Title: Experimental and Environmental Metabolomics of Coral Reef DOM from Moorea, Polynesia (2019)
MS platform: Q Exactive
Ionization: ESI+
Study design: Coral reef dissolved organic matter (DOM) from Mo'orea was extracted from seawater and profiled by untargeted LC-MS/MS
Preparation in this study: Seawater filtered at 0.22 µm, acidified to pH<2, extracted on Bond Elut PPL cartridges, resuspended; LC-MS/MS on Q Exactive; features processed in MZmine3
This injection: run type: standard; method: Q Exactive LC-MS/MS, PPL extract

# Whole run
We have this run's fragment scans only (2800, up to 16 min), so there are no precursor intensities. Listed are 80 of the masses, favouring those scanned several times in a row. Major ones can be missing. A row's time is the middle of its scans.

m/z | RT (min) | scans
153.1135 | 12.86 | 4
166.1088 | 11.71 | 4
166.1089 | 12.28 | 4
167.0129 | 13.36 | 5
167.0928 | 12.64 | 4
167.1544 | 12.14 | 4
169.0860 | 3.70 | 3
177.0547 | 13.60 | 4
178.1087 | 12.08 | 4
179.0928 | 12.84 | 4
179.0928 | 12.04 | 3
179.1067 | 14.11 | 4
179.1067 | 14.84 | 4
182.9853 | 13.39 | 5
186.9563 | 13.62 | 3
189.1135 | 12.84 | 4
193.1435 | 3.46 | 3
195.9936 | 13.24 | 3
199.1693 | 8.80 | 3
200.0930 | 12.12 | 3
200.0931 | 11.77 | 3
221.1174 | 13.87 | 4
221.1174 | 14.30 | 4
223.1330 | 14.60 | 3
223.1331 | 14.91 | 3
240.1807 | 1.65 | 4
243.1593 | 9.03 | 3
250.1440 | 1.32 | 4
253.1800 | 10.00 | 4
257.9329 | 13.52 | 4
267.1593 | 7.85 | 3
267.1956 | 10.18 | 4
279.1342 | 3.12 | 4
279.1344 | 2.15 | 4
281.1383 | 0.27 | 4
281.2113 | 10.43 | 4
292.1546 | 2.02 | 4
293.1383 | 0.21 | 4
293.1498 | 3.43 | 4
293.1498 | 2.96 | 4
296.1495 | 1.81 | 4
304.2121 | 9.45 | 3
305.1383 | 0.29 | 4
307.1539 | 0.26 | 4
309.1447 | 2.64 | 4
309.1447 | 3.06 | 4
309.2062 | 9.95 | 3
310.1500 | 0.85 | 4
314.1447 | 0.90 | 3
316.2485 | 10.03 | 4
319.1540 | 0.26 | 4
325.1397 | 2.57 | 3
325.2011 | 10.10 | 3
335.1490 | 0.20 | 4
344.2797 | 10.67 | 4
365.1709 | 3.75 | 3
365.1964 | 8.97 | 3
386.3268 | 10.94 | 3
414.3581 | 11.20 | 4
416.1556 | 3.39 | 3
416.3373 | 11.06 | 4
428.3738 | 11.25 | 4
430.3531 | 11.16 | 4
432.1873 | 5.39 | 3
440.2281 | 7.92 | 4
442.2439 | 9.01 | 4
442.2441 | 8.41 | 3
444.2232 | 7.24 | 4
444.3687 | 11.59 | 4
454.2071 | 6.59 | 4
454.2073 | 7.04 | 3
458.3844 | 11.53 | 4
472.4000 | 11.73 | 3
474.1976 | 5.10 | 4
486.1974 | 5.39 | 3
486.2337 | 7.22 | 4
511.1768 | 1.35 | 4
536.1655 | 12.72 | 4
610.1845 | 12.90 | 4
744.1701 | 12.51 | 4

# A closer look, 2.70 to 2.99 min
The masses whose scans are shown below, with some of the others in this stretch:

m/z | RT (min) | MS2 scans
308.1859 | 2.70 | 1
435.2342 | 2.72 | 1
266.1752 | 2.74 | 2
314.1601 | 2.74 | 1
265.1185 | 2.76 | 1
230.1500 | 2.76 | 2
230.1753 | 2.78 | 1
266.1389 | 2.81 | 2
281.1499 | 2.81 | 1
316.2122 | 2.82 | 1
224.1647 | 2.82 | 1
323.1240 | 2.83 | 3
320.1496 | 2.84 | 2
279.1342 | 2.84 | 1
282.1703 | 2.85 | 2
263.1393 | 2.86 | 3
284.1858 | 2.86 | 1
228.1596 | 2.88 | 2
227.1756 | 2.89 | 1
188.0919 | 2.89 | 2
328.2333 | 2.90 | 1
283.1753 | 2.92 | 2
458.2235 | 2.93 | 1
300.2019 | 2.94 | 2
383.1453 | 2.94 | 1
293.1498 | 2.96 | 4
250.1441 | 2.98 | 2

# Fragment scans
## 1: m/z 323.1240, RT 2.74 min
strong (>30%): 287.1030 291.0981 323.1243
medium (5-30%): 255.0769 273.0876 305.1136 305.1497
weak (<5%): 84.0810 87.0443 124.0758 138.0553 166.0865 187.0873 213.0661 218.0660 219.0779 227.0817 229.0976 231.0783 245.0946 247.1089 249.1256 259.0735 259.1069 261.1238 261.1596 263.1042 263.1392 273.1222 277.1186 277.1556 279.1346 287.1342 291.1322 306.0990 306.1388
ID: Ion C15H19N2O6+, likely [M+H]+ of C15H18N2O6; structure open. (p = 0.89)

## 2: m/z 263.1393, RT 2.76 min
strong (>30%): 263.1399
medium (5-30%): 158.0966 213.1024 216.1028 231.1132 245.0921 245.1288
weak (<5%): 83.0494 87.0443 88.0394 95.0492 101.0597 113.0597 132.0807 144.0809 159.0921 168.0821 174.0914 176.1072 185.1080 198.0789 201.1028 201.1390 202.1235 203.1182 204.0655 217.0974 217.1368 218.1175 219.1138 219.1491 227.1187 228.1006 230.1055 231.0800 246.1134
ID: Composition C14H19N2O3+; not identified further. (p = 1.00)

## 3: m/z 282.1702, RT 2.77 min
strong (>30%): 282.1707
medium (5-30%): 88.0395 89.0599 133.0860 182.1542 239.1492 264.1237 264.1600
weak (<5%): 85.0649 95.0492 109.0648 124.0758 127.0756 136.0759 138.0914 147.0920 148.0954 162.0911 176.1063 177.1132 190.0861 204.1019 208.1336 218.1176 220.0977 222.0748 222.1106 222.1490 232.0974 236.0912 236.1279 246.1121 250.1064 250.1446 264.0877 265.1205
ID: Ion C15H24NO4+, likely [M+H]+ of C15H23NO4; structure open. (p = 0.71)

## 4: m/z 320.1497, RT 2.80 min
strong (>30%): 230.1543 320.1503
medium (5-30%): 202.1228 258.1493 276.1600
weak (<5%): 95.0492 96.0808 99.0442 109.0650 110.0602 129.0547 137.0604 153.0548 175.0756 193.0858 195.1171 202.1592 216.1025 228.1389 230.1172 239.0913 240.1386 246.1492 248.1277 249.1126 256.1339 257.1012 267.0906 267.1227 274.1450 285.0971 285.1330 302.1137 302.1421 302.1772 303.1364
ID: Ion C17H22NO5+, likely [M+H]+ of C17H21NO5; structure open. (p = 0.88)

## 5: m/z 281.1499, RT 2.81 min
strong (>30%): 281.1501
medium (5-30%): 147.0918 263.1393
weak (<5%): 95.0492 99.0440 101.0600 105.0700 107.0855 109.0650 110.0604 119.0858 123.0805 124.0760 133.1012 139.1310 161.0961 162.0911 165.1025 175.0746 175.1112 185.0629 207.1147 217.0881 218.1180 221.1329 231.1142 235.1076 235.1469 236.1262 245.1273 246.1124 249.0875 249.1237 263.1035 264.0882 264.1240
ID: Composition C14H21N2O4+; not identified further. (p = 0.94)

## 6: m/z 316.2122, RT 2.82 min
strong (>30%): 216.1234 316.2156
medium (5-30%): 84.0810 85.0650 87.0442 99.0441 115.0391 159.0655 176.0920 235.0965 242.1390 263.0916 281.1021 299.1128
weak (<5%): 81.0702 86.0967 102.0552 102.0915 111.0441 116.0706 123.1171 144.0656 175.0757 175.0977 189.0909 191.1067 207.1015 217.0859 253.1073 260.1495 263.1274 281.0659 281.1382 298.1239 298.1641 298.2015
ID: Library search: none. Ranked ion formulas (unconfirmed): C16H30NO5+, score 0.88. If right, neutral C16H29NO5, [M+H]+. By mass alone: 159.0655 C7H11O4+, 115.0391 C5H7O3+, 87.0442 C4H7O2+, 85.0650 C5H9O+, 84.0810 C5H10N+.

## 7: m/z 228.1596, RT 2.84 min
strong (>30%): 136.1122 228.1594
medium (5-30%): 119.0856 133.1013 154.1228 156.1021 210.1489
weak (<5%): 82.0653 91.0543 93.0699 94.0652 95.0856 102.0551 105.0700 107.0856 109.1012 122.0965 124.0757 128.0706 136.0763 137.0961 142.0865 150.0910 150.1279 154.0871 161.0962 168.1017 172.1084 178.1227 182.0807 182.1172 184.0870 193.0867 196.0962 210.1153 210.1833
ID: Ion C12H22NO3+, likely [M+H]+ of C12H21NO3; structure open. (p = 0.95)

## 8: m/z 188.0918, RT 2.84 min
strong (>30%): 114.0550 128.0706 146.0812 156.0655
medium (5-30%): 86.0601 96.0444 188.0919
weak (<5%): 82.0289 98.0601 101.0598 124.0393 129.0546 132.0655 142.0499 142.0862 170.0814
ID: Ion C8H14NO4+, likely [M+H]+ of C8H13NO4; structure open. (p = 0.89).
Structure candidates for C8H13NO4 [M+H]+, most likely first: 0.09 methyl (2S,4R)-1-acetyl-4-hydroxypyrrolidine-2-carboxylate, COC(=O)C1CC(O)CN1C(C)=O; 0.06 methyl (Z)-2-acetamido-4-methoxybut-2-enoate, COCC=C(NC(C)=O)C(=O)OC; 0.85 something else

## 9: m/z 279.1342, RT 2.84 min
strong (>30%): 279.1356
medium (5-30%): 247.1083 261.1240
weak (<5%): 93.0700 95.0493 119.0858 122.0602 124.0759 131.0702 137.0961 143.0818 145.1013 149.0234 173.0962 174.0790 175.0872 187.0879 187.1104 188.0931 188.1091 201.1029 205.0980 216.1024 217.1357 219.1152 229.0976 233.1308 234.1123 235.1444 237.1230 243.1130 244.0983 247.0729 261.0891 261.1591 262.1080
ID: Composition C14H19N2O4+; not identified further. (p = 0.91)

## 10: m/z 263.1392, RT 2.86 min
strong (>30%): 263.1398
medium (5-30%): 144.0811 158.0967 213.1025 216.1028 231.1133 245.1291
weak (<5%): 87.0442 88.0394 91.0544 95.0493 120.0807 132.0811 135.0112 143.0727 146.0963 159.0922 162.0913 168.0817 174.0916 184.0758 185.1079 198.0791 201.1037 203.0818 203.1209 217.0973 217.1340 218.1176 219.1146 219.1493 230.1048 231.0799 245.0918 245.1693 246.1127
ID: Composition C14H19N2O3+; not identified further. (p = 1.00)

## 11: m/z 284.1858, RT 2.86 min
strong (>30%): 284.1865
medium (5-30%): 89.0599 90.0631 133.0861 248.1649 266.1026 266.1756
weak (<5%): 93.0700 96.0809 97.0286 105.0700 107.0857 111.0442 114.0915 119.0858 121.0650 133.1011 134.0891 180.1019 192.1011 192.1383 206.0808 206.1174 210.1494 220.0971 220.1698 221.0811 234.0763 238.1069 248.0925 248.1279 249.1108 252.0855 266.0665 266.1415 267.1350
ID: Composition C15H26NO4+; not identified further. (p = 0.96)

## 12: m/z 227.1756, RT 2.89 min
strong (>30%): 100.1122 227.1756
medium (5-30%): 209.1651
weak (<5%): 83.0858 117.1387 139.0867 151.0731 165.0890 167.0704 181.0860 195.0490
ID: Composition C12H23N2O2+; not identified further. (p = 1.00)

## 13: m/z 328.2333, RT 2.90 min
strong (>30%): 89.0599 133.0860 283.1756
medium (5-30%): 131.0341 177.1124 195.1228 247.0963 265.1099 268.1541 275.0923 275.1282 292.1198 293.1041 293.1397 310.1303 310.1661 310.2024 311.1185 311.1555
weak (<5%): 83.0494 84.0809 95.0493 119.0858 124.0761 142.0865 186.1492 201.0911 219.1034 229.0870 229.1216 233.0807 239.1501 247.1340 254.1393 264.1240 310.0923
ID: Ion C14H34NO7+, likely [M+NH4]+ of C14H30O7; structure open. (p = 0.96) Likely class: Organooxygen compounds.

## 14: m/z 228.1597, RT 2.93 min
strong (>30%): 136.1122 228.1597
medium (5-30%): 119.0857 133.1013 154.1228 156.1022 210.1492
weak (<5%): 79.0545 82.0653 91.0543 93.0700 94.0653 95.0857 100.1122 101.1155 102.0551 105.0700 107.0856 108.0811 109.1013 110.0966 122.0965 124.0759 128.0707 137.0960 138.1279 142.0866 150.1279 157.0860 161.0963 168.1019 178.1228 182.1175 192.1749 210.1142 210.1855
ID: Ion C12H22NO3+, likely [M+H]+ of C12H21NO3; structure open. (p = 0.95)

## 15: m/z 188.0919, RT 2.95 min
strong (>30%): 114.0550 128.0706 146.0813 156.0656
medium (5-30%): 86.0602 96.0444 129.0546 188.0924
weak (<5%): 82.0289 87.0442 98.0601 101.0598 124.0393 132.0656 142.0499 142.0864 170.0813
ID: Ion C8H14NO4+, likely [M+H]+ of C8H13NO4; structure open. (p = 0.89).
Structure candidates for C8H13NO4 [M+H]+, most likely first: 0.09 methyl (2S,4R)-1-acetyl-4-hydroxypyrrolidine-2-carboxylate, COC(=O)C1CC(O)CN1C(C)=O; 0.06 methyl (Z)-2-acetamido-4-methoxybut-2-enoate, COCC=C(NC(C)=O)C(=O)OC; 0.85 something else

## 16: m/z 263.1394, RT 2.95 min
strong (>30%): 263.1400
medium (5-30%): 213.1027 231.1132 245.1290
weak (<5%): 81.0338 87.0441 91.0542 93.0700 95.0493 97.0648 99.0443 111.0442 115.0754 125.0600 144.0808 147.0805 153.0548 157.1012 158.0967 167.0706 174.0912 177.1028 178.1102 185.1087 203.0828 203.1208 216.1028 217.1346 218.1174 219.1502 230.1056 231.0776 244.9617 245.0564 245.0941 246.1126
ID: Composition C14H19N2O3+; not identified further. (p = 1.00)

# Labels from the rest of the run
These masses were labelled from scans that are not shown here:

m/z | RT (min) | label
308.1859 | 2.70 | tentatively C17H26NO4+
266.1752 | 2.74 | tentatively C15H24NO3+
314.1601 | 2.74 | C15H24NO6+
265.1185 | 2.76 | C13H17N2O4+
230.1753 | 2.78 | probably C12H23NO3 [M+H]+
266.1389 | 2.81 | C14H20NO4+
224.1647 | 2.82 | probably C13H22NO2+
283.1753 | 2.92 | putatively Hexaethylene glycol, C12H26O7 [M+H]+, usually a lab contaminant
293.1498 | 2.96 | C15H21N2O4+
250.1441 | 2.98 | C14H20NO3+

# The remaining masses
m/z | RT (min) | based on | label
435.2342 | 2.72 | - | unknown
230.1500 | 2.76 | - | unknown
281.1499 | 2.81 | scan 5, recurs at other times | C14H21N2O4+ (perhaps background, or a peak's tail)
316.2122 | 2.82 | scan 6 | unknown
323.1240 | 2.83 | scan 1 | probably C15H18N2O6 [M+H]+
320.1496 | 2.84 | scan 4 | probably C17H21NO5 [M+H]+
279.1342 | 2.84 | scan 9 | C14H19N2O4+
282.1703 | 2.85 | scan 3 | probably C15H23NO4 [M+H]+
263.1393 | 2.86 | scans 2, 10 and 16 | C14H19N2O3+
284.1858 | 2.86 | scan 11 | C15H26NO4+
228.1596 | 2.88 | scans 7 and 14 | probably C12H21NO3 [M+H]+
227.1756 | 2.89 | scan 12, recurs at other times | C12H23N2O2+ (perhaps background, or a peak's tail)
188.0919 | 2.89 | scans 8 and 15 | probably C8H13NO4 [M+H]+
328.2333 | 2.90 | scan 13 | probably C14H30O7 [M+NH4]+
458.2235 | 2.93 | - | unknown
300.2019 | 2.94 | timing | probably [M+NH4]+ of the molecule that gives 283.1753 (putatively Hexaethylene glycol), usually a lab contaminant
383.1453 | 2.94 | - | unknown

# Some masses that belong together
- At 2.92 min, 2 masses probably come from one molecule, putatively Hexaethylene glycol (C12H26O7), usually a lab contaminant: 283.1753 [M+H]+ and 300.2019 [M+NH4]+.